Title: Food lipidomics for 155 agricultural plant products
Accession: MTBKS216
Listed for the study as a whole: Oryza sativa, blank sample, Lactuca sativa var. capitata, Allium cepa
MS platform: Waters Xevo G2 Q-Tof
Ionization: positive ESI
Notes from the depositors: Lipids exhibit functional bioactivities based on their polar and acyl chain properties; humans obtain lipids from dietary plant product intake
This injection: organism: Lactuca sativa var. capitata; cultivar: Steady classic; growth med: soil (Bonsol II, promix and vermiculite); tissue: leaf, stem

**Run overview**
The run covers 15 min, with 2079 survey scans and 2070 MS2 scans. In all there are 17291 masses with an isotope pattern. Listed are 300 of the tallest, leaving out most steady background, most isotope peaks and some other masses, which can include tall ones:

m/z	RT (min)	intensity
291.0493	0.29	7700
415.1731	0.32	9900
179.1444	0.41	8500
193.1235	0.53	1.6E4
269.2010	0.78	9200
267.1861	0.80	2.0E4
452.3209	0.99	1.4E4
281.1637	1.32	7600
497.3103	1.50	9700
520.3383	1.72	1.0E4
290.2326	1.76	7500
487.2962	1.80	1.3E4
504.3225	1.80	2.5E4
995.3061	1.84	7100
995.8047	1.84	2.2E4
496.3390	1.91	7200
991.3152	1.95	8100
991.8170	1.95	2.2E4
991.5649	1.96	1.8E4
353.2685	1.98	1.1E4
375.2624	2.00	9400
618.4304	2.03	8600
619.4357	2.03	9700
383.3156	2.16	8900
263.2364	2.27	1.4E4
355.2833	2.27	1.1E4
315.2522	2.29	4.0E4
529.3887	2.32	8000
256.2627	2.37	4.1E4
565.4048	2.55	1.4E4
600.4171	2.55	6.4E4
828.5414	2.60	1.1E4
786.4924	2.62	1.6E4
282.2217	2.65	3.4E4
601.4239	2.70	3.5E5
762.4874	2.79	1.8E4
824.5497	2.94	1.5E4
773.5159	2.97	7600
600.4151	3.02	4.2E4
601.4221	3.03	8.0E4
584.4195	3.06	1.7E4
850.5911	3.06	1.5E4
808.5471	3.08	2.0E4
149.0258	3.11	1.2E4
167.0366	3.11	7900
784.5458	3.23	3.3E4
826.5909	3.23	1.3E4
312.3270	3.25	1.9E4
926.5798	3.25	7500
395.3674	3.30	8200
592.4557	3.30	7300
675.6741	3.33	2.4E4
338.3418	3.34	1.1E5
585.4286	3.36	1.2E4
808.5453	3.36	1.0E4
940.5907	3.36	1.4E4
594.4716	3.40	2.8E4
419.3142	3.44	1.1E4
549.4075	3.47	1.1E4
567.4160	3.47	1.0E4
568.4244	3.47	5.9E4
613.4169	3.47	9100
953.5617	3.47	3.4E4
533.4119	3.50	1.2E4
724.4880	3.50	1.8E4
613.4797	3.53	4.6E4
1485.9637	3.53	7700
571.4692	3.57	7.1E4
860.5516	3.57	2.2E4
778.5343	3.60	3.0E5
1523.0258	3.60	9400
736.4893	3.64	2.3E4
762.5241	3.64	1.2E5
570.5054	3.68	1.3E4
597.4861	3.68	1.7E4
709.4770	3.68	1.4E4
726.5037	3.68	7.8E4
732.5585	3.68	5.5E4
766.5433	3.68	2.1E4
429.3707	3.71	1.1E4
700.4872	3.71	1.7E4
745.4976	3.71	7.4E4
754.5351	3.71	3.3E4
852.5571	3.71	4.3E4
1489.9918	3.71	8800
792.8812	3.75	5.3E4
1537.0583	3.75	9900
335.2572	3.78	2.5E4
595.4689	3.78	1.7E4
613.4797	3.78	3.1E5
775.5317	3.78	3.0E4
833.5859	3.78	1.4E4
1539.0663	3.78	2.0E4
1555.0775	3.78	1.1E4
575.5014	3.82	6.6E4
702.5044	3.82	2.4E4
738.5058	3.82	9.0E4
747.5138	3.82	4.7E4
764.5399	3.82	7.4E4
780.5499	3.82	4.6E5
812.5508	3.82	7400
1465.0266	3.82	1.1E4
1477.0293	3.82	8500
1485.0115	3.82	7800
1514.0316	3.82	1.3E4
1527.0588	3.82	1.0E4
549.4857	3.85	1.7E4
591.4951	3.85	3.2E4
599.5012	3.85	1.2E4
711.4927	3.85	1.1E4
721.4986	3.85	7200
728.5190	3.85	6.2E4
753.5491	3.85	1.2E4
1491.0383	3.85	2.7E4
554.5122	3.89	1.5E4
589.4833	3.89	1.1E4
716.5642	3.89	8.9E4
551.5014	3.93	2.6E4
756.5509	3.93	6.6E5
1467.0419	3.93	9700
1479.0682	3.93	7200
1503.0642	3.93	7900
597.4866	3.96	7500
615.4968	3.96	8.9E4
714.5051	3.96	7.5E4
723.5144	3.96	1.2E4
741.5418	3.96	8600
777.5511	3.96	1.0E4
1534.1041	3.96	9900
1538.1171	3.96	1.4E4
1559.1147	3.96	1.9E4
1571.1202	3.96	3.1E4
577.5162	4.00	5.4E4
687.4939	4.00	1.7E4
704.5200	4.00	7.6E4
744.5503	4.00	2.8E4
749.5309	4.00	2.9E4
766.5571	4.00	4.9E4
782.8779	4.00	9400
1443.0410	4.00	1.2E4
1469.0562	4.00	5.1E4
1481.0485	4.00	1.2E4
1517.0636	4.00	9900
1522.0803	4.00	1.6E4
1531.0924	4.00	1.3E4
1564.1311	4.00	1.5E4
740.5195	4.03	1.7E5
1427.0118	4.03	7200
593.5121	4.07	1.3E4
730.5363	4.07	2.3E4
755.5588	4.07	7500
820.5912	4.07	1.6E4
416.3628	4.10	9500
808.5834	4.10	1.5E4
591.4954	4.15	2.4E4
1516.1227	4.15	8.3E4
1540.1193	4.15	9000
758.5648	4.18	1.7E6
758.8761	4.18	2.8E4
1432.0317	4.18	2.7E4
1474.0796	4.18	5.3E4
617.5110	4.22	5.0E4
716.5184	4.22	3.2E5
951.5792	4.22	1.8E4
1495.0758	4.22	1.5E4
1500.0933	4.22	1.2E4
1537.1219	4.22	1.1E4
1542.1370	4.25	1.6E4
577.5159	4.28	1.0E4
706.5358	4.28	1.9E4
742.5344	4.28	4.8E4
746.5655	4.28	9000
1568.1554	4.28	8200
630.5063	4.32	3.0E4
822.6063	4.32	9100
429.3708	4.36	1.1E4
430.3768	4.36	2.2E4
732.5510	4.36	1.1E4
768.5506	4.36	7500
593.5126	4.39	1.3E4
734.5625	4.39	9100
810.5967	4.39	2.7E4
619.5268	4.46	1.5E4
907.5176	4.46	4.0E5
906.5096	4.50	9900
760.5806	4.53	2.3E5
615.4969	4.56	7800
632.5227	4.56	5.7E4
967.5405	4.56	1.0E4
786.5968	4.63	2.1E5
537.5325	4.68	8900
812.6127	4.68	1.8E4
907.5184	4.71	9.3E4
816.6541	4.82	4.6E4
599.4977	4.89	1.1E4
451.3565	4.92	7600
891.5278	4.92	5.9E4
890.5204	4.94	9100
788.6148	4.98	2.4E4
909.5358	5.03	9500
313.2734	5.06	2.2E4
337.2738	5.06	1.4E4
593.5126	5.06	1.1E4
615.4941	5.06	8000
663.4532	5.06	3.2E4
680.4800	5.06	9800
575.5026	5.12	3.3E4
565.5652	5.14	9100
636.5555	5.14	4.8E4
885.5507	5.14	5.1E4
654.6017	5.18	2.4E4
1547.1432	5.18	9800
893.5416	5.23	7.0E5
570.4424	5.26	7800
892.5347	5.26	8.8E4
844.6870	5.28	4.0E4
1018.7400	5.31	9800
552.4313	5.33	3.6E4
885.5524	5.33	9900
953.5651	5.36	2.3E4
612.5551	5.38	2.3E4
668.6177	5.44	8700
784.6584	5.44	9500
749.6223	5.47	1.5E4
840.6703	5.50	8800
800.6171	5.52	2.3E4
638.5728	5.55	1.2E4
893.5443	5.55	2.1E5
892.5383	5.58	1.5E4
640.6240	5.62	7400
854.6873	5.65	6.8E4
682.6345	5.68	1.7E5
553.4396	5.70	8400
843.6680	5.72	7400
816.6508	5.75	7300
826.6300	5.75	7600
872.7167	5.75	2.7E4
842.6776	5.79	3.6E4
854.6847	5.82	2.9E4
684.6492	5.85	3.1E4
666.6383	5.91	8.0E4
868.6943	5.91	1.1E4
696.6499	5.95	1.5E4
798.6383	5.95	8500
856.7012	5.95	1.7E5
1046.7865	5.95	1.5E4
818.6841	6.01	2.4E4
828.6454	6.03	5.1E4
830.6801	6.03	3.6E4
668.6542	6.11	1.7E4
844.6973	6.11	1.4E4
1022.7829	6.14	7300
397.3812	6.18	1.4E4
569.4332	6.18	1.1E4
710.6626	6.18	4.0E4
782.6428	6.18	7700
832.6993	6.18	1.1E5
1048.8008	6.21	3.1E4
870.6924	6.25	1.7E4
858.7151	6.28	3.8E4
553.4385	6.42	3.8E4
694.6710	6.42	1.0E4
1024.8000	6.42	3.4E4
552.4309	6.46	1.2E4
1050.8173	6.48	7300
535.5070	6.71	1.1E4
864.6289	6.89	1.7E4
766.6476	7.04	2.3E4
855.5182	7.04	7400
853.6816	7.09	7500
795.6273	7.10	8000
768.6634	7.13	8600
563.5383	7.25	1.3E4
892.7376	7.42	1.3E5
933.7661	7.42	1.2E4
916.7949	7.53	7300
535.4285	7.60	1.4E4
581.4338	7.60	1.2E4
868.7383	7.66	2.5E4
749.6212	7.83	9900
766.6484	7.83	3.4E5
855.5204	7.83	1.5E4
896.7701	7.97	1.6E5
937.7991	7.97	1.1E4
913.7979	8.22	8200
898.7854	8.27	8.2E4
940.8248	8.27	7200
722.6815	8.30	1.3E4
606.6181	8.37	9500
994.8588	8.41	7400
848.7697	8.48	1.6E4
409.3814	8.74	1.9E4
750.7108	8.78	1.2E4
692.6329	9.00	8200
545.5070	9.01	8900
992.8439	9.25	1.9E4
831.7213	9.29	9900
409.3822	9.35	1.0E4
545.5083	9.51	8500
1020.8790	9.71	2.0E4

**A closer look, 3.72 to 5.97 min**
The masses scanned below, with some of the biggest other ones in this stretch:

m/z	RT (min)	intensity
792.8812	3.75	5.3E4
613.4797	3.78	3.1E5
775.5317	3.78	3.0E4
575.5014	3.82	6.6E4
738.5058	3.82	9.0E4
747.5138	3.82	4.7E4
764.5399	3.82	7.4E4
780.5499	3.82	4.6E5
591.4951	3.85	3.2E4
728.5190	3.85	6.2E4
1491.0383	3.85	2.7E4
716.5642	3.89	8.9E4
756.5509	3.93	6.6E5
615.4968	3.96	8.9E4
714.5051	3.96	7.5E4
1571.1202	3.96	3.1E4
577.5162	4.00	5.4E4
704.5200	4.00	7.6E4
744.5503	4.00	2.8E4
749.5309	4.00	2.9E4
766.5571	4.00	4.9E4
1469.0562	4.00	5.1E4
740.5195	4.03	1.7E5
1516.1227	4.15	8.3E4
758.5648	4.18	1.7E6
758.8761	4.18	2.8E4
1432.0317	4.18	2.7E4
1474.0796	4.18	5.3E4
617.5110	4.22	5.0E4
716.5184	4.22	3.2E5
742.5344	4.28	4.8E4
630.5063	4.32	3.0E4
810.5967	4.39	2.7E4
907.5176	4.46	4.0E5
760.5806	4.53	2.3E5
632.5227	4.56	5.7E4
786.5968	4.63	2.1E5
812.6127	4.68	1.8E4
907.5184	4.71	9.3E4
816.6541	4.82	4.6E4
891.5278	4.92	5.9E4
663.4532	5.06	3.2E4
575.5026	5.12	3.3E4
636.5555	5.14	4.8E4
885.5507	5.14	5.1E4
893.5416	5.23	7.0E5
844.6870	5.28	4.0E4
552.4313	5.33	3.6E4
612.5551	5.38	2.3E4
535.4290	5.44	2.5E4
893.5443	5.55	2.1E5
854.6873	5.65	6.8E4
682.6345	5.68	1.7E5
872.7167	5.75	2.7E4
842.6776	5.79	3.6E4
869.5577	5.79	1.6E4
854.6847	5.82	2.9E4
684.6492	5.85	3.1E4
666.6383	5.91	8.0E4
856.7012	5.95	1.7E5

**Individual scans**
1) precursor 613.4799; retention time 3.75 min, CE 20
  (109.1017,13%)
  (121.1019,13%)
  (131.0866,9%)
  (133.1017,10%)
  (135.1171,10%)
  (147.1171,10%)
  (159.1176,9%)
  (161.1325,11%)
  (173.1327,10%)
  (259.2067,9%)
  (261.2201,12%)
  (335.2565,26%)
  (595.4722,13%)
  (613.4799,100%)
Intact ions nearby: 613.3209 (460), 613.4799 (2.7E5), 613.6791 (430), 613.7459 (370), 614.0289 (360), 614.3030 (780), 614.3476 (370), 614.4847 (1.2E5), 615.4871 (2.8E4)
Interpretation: The ion is C39H65O5+.
Fragment ions:
  109.1017 C8H13+
  133.1017 C10H13+
  135.1171 C10H15+
  147.1171 C11H15+
  159.1176 C12H15+
  161.1325 C12H17+
  173.1327 C13H17+
  259.2067 C18H27O+
  261.2201 C18H29O+
  335.2565 C21H35O3+
  595.4722 C39H63O4+ loss of H2O
  613.4799 C39H65O5+ (precursor)

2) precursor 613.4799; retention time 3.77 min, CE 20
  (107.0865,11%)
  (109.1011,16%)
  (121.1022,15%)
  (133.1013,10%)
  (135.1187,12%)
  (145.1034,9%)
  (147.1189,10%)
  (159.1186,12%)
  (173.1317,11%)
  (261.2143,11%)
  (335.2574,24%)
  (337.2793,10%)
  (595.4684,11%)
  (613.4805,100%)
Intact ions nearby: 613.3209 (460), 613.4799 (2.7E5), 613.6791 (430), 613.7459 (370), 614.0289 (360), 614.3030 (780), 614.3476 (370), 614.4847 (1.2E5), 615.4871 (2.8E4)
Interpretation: The ion is C39H65O5+. This scan alone may not settle the call.

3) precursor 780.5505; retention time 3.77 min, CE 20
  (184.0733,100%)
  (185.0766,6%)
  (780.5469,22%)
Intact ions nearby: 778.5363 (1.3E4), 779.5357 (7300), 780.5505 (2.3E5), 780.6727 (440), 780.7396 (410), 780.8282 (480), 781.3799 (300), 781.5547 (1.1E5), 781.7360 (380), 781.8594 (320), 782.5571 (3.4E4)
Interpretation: C44H79NO8P+; most likely C44H78NO8P as [M+H]+. No structure assigned. Likely class: Glycerophospholipids. This scan alone may not settle the call.
Fragment ions:
  184.0733 C5H15NO4P+
  780.5469 C44H79NO8P+ (precursor)

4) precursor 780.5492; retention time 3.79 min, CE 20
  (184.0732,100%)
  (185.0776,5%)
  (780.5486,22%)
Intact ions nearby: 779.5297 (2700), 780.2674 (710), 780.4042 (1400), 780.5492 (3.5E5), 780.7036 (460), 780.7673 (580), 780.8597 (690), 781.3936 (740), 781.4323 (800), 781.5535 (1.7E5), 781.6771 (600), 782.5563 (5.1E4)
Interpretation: C44H79NO8P+; most likely C44H78NO8P as [M+H]+. No structure assigned. Likely class: Glycerophospholipids. This scan alone may not settle the call.
Fragment ions:
  184.0732 C5H15NO4P+
  780.5486 C44H79NO8P+ (precursor)

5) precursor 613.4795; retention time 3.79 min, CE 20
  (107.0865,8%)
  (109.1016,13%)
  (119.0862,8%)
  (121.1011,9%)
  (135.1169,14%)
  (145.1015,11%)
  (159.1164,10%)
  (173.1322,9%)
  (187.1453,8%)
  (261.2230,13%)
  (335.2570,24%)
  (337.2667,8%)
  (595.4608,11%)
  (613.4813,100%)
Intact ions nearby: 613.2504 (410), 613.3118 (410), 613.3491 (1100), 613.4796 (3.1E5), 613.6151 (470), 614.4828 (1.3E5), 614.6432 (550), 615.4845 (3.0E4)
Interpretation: C39H65O5+; most likely C39H64O5 as [M+H]+. No structure assigned.
Fragment ions:
  107.0865 C8H11+
  109.1016 C8H13+
  119.0862 C9H11+
  135.1169 C10H15+
  145.1015 C11H13+
  159.1164 C12H15+
  173.1322 C13H17+
  261.2230 C18H29O+
  335.2570 C21H35O3+
  613.4813 C39H65O5+ (precursor)

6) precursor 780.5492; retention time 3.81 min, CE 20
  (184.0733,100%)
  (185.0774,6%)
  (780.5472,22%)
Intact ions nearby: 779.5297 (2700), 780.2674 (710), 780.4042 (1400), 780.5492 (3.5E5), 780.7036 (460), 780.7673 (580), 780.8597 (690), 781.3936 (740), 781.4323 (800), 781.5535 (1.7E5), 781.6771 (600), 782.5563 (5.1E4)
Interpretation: C44H79NO8P+; most likely C44H78NO8P as [M+H]+. No structure assigned. Likely class: Glycerophospholipids. This scan alone may not settle the call.
Fragment ions:
  184.0733 C5H15NO4P+
  780.5472 C44H79NO8P+ (precursor)

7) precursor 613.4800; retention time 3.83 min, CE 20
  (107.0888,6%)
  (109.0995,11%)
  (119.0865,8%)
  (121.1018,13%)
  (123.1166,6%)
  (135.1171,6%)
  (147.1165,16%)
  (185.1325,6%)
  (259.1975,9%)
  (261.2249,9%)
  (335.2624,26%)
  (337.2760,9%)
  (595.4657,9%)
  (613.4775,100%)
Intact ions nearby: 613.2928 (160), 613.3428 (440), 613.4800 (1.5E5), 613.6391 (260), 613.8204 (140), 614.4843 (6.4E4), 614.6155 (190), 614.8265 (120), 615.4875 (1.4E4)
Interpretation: Fragments with one fitting formula: 147.1165 C11H15+, 135.1171 C10H15+, 123.1166 C9H15+, 119.0865 C9H11+.

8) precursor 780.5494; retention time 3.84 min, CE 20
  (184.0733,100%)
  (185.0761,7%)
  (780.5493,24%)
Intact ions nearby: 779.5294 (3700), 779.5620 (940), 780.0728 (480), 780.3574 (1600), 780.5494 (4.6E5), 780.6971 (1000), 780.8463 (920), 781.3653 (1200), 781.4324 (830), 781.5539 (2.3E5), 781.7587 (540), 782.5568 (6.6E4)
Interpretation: C44H79NO8P+; most likely C44H78NO8P as [M+H]+. No structure assigned. Likely class: Glycerophospholipids. This scan alone may not settle the call.
Fragment ions:
  184.0733 C5H15NO4P+
  780.5493 C44H79NO8P+ (precursor)

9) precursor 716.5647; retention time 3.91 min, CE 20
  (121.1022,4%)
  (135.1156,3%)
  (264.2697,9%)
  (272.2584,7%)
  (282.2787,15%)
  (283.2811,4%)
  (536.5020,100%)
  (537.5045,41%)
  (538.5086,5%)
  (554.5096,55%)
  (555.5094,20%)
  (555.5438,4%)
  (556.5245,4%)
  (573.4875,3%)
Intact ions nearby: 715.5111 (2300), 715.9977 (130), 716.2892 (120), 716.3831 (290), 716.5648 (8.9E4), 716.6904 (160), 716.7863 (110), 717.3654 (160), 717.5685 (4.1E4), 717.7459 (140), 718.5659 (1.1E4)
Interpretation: C40H78NO9+; most likely C40H77NO9 as [M+H]+. No structure assigned.
Fragment ions:
  264.2697 C18H34N+
  272.2584 C16H34NO2+
  282.2787 C18H36NO+
  536.5020 C34H66NO3+

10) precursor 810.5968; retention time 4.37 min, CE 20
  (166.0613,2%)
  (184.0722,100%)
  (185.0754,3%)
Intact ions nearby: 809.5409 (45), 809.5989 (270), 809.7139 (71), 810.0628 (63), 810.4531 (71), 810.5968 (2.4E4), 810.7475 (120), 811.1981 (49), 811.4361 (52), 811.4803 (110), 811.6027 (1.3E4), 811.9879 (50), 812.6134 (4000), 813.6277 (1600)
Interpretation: Level 3: PC 38:4 | C46H84NO8P | [M+H]+.
Fragment ions:
  184.0722 C5H15NO4P+

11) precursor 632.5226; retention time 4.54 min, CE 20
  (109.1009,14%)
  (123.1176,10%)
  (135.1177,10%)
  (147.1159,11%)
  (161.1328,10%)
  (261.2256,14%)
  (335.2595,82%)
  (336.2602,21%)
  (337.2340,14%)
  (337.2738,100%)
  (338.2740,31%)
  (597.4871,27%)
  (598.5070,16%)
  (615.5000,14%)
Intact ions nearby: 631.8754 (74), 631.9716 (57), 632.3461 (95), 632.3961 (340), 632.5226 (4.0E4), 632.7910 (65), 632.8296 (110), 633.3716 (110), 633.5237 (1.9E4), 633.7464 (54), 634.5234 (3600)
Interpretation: [M+NH4]+ of DG 18:2_18:3, C39H66O5 (rule-based lipid annotation).
Fragment ions:
  109.1009 C8H13+
  123.1176 C9H15+
  135.1177 C10H15+
  147.1159 C11H15+
  161.1328 C12H17+
  335.2595 C21H35O3+
  337.2738 C21H37O3+
  597.4871 C39H65O4+ loss of H2O + NH3
  615.5000 C39H67O5+ loss of NH3

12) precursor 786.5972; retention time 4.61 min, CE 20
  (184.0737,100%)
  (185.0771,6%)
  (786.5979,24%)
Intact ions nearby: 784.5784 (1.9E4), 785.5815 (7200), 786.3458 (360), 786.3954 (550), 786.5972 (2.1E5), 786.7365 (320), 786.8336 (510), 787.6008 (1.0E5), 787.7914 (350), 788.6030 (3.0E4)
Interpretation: The ion is C44H85NO8P+. Likely class: Glycerophospholipids.
Fragment ions:
  184.0737 C5H15NO4P+
  786.5979 C44H85NO8P+ (precursor)

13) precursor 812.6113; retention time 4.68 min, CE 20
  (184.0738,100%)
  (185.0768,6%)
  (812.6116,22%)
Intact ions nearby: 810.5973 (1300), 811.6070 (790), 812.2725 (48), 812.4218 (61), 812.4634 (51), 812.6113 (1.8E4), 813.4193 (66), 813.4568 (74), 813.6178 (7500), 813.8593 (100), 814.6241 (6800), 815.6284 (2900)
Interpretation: C46H87NO8P+; most likely C46H86NO8P as [M+H]+. No structure assigned.
Fragment ions:
  184.0738 C5H15NO4P+
  812.6116 C46H87NO8P+ (precursor)

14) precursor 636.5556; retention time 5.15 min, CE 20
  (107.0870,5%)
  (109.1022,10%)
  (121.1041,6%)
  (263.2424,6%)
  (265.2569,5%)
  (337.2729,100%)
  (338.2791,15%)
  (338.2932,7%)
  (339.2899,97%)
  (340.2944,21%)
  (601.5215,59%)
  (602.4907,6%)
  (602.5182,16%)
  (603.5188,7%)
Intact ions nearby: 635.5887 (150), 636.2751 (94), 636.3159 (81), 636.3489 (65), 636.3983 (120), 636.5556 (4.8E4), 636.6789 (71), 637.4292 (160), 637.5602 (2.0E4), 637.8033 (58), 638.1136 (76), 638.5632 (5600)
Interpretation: Lipid: DG 18:1_18:2 (C39H70O5, [M+NH4]+).
Fragment ions:
  109.1022 C8H13+
  337.2729 C21H37O3+
  339.2899 C21H39O3+
  601.5215 C39H69O4+ loss of H2O + NH3
  602.5182 C38H68NO4+

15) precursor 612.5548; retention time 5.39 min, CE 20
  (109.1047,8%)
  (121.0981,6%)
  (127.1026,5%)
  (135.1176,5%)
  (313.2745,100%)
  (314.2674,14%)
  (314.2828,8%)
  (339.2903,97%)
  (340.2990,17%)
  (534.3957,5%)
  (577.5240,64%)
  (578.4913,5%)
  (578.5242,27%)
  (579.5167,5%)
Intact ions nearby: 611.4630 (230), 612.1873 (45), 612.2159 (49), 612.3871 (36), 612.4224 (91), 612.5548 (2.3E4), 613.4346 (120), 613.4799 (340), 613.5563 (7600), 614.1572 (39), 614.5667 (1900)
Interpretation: DG 16:0_18:1, C37H70O5, [M+NH4]+; diacylglycerol by its class-specific fragments.
Fragment ions:
  135.1176 C10H15+
  313.2745 C19H37O3+
  314.2674 C18H36NO3+
  314.2828 C22H36N+
  339.2903 C21H39O3+

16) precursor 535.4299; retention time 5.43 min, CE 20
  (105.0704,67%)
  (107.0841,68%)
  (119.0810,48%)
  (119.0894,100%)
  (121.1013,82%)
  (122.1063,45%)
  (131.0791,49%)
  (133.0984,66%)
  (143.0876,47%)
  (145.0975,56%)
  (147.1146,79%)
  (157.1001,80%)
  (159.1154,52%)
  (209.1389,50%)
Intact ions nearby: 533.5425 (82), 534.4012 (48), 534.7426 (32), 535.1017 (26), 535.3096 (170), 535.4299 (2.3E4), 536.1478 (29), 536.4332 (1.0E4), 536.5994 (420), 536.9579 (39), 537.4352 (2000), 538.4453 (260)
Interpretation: Ion formula probably C40H55+. This scan alone may not settle the call. Some main peaks are unassigned, so the spectrum may be mixed.

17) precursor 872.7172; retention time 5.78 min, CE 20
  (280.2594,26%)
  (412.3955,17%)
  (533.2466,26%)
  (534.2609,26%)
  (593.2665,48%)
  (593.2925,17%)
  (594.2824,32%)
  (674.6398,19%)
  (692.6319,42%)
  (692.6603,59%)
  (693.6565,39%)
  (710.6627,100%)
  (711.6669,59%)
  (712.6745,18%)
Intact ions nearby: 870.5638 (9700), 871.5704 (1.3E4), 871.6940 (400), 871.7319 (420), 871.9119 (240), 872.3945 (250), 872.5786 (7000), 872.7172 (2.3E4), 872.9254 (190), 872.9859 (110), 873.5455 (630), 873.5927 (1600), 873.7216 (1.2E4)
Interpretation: Probably HexCer 44:1;O4, C50H97NO10, as [M+H]+.
Fragment ions:
  412.3955 C29H50N+
  674.6398 C48H82O+•
  692.6319 C47H82NO2+
  693.6565 C48H85O2+
  710.6627 C44H88NO5+
  711.6669 C48H87O3+
  712.6745 C48H88O3+•

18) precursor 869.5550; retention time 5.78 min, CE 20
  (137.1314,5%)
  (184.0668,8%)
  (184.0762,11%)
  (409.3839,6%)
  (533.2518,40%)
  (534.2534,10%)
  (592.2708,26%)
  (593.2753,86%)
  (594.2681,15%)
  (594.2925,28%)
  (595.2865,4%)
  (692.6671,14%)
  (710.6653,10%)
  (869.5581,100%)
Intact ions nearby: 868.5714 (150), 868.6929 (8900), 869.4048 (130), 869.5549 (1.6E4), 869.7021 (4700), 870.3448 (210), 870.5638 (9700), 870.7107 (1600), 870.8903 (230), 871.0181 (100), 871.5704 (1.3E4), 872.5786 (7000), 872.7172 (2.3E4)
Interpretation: [M+H]+ of C55H72N4O5; best candidate, uncertain: C=Cc1c(C)c2cc3nc(c4c5[nH]c(cc6nc(cc1[nH]2)C(C)=C6CC)c(C)c5C(O)=C4C(=O)OC)C(CCC(=O)OCC=C(C)CCC=C(C)CCCC(C)CCCC(C)C)C3C.
Possible structures for C55H72N4O5 [M+H]+ (probability):
  C=Cc1c(C)c2cc3nc(c4c5[nH]c(cc6nc(cc1[nH]2)C(C)=C6CC)c(C)c5C(O)=C4C(=O)OC)C(CCC(=O)OCC=C(C)CCC=C(C)CCCC(C)CCCC(C)C)C3C (56%)
  not listed (44%)
Fragment ions:
  184.0762 C12H10NO+
  409.3839 C30H49+
  533.2518 C33H33N4O3+
  592.2708 C35H36N4O5+•
  593.2753 C35H37N4O5+
  594.2925 C36H40N3O5+
  595.2865 C41H39O4+
  869.5581 C55H73N4O5+ (precursor)

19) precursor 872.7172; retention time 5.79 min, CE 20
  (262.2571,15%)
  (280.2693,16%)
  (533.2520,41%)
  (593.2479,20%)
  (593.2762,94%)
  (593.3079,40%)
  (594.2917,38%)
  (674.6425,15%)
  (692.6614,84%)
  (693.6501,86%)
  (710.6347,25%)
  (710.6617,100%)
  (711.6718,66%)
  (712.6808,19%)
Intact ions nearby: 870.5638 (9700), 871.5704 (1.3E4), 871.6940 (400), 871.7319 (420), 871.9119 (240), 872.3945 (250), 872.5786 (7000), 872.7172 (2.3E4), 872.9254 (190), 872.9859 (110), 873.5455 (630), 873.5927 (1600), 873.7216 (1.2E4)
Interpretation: The ion is C50H98NO10+. This scan alone may not settle the call.

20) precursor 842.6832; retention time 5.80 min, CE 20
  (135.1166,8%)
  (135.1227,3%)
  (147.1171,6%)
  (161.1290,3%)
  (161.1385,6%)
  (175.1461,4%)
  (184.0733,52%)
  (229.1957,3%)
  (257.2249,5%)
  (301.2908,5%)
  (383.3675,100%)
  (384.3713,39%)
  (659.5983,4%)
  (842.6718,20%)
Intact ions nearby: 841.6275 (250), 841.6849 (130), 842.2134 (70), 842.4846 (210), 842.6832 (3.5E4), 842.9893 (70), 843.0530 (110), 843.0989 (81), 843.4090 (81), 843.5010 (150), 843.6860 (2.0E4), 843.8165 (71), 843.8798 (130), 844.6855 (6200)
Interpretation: Fragments with one fitting formula: 147.1171 C11H15+, 135.1166 C10H15+.

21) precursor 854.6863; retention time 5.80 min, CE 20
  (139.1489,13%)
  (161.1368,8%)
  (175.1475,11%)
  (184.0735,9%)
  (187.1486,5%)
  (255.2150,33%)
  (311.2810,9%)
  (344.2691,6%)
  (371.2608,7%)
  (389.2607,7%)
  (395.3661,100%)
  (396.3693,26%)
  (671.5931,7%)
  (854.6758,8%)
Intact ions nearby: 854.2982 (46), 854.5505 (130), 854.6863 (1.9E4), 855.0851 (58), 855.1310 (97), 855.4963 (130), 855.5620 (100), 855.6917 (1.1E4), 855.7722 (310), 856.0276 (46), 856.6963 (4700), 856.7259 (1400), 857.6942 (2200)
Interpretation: C53H92NO7+; most likely C53H88O7 as [M+NH4]+. No structure assigned. Likely class: Steroids and steroid derivatives.
Possible structures for C53H88O7 [M+NH4]+ (probability):
  C=C(C)C(CC)CCC(C)C1CCC2C3CC=C4CC(OC5OC(COC(=O)CCCCCCCC=CCC=CCCCCC)C(O)C(O)C5O)CCC4(C)C3CCC12C (10%)
  CCCCCCC=CCC=CCCCCCCCC(=O)OCC1OC(OC2CCC3(C)C(=CCC4C3CCC3(C)C(C(C)C=CC(C)C(C)C)CCC43)C2)C(O)C(O)C1O (6%)
  not listed (84%)
Fragment ions:
  139.1489 C10H19+
  175.1475 C13H19+
  187.1486 C14H19+
  395.3661 C29H47+
  671.5931 C44H79O4+

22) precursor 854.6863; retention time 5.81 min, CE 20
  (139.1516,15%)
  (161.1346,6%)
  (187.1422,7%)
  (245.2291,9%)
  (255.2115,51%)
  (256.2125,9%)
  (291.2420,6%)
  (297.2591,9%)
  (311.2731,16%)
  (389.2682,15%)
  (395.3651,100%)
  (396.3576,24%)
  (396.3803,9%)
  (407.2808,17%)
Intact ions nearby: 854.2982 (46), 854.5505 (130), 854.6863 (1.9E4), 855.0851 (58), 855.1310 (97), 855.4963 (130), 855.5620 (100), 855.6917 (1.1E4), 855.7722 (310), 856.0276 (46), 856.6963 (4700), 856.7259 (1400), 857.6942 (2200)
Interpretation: [M+NH4]+ of C53H88O7; a weak lead is CCCCCCC=CCC=CCCCCCCCC(=O)OCC1OC(OC2CCC3(C)C(=CCC4C3CCC3(C)C(C(C)C=CC(C)C(C)C)CCC43)C2)C(O)C(O)C1O or something close to it. Likely class: Steroids and steroid derivatives.
Fragment ions:
  255.2115 C19H27+
  297.2591 C22H33+
  311.2731 C23H35+
  389.2682 C24H37O4+
  395.3651 C29H47+
  407.2808 C24H39O5+

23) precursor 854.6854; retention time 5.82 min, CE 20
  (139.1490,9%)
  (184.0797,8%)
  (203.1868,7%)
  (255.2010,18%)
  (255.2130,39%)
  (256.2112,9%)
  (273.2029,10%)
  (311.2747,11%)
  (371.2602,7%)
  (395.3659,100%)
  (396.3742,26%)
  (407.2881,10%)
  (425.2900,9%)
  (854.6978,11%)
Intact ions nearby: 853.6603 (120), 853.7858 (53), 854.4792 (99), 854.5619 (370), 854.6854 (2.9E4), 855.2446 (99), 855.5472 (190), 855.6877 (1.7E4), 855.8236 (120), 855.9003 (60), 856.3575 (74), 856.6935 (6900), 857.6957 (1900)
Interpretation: [M+NH4]+ of C53H88O7; a weak lead is CCCCCCC=CCC=CCCCCCCCC(=O)OCC1OC(OC2CCC3(C)C(=CCC4C3CCC3(C)C(C(C)C=CC(C)C(C)C)CCC43)C2)C(O)C(O)C1O or something close to it. Likely class: Steroids and steroid derivatives.
Fragment ions:
  139.1490 C10H19+
  311.2747 C23H35+
  395.3659 C29H47+
  396.3742 C29H48+•
  425.2900 C24H41O6+

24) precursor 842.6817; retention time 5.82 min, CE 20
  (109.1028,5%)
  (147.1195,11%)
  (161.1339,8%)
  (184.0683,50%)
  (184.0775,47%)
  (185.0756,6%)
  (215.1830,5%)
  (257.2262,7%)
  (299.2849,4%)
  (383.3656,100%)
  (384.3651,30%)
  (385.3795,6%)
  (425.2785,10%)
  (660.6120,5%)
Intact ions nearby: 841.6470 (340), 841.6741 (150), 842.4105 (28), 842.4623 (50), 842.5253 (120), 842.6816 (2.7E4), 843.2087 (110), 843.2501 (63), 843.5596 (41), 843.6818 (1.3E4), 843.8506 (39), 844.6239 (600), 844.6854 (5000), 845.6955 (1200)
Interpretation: Ion formula probably C52H92NO7+. This scan alone may not settle the call.

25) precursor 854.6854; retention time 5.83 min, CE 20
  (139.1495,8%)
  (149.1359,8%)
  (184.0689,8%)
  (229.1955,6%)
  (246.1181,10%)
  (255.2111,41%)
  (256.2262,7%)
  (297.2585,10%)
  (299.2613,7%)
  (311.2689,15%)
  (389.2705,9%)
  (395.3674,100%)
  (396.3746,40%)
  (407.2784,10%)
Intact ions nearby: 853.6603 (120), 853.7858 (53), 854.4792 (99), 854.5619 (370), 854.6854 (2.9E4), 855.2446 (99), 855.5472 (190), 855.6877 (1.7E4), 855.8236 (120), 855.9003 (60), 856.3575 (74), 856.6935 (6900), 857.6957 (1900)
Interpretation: C53H92NO7+; most likely C53H88O7 as [M+NH4]+. No structure assigned. Likely class: Steroids and steroid derivatives.
Possible structures for C53H88O7 [M+NH4]+ (probability):
  C=C(C)C(CC)CCC(C)C1CCC2C3CC=C4CC(OC5OC(COC(=O)CCCCCCCC=CCC=CCCCCC)C(O)C(O)C5O)CCC4(C)C3CCC12C (10%)
  CCCCCCC=CCC=CCCCCCCCC(=O)OCC1OC(OC2CCC3(C)C(=CCC4C3CCC3(C)C(C(C)C=CC(C)C(C)C)CCC43)C2)C(O)C(O)C1O (6%)
  not listed (84%)
Fragment ions:
  229.1955 C17H25+
  255.2111 C19H27+
  256.2262 C15H30NO2+
  297.2585 C22H33+
  389.2705 C24H37O4+
  395.3674 C29H47+
  396.3746 C29H48+•
  407.2784 C24H39O5+

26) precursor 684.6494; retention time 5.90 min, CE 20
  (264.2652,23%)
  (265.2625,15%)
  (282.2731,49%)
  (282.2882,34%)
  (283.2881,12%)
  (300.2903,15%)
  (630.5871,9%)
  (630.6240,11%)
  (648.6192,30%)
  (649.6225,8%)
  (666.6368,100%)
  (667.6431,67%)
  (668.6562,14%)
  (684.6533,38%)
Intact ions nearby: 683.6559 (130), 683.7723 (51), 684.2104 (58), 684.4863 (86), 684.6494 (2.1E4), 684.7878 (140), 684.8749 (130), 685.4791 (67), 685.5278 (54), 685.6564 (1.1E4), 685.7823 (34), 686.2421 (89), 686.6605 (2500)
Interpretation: C42H86NO5+; most likely C42H85NO5 as [M+H]+. No structure assigned. This scan alone may not settle the call.
Fragment ions:
  300.2903 C18H38NO2+
  666.6368 C42H84NO4+ loss of H2O
  684.6533 C42H86NO5+ (precursor)

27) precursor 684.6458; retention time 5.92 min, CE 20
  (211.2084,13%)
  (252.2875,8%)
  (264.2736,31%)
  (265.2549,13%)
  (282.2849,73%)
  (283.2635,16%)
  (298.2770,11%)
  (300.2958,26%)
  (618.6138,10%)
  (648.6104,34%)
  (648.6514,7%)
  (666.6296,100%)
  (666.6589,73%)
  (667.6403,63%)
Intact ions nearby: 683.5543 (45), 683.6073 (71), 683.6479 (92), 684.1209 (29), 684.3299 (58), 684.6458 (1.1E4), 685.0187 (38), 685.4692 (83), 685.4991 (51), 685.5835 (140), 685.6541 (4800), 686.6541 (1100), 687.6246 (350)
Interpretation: Ion formula probably C42H86NO5+. This scan alone may not settle the call. Some main peaks are unassigned, so the spectrum may be mixed.

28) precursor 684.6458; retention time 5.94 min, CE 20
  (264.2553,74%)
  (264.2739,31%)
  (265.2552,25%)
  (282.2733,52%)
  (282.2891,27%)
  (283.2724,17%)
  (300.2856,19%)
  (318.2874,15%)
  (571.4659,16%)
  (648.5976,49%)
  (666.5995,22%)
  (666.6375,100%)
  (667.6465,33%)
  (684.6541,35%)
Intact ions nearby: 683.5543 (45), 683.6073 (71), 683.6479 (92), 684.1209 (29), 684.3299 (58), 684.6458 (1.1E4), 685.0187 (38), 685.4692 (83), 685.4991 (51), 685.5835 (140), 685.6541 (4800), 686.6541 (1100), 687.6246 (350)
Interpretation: A weak lead: Cer 42:0;O4, C42H85NO5, [M+H]+. Some main peaks are unassigned, so the spectrum may be mixed.

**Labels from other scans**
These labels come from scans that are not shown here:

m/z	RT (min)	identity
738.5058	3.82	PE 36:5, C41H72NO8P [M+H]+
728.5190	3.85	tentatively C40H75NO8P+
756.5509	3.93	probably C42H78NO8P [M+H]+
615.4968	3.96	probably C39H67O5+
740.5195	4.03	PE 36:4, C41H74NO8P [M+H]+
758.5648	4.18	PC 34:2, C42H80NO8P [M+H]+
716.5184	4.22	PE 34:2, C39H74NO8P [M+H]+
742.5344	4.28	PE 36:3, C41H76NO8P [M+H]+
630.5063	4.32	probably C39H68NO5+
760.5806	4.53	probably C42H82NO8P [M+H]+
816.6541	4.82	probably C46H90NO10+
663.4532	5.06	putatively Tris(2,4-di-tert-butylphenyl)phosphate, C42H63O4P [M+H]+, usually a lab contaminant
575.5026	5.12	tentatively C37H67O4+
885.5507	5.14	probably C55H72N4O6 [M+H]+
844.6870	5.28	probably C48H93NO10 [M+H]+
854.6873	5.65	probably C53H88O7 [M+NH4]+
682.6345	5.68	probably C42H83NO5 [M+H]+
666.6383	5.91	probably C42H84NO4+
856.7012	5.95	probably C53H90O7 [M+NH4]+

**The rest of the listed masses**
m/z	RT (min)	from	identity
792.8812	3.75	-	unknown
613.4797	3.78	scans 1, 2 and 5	probably C39H64O5 [M+H]+
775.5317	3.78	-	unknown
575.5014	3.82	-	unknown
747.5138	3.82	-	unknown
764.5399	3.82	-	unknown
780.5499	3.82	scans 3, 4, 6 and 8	probably C44H78NO8P [M+H]+
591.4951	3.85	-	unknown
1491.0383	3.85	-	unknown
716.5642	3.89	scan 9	probably C40H77NO9 [M+H]+
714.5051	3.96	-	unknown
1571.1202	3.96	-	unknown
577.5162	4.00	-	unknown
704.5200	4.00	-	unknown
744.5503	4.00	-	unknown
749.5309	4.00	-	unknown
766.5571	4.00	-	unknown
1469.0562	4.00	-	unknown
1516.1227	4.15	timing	probably [2M+H]+ of the molecule that gives 758.5648 (PC 34:2)
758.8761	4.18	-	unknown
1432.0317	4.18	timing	probably [2M+H]+ of the molecule that gives 716.5184 (PE 34:2)
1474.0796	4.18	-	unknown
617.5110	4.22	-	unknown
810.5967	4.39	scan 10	PC 38:4, C46H84NO8P [M+H]+
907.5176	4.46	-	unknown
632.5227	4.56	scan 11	DG 18:2_18:3, C39H66O5 [M+NH4]+
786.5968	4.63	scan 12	C44H85NO8P+
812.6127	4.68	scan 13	probably C46H86NO8P [M+H]+
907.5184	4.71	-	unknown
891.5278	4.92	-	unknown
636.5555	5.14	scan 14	DG 18:1_18:2, C39H70O5 [M+NH4]+
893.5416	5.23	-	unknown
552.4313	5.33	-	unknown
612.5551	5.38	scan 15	DG 16:0_18:1, C37H70O5 [M+NH4]+
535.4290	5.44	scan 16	tentatively C40H55+ (the spectrum may be mixed)
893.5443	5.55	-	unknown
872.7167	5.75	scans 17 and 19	likely HexCer 44:1;O4, C50H97NO10 [M+H]+
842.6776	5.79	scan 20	unknown
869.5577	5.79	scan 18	tentatively C=Cc1c(C)c2cc3nc(c4c5[nH]c(cc6nc(cc1[nH]2)C(C)=C6CC)c(C)c5C(O)=C4C(=O)OC)C(CCC(=O)OCC=C(C)CCC=C(C)CCCC(C)CCCC(C)C)C3C, C55H72N4O5 [M+H]+
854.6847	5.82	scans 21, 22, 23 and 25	tentatively CCCCCCC=CCC=CCCCCCCCC(=O)OCC1OC(OC2CCC3(C)C(=CCC4C3CCC3(C)C(C(C)C=CC(C)C(C)C)CCC43)C2)C(O)C(O)C1O or an isomer, C53H88O7 [M+NH4]+
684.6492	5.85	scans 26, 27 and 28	tentatively Cer 42:0;O4, C42H85NO5 [M+H]+ (the spectrum may be mixed)

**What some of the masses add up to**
- At 4.18 min, 2 masses probably come from one molecule, PC 34:2 (C42H80NO8P): 758.5648 [M+H]+ and 1516.1227 [2M+H]+.
- At 4.22 min, 2 masses probably come from one molecule, PE 34:2 (C39H74NO8P): 716.5184 [M+H]+ and 1432.0317 [2M+H]+.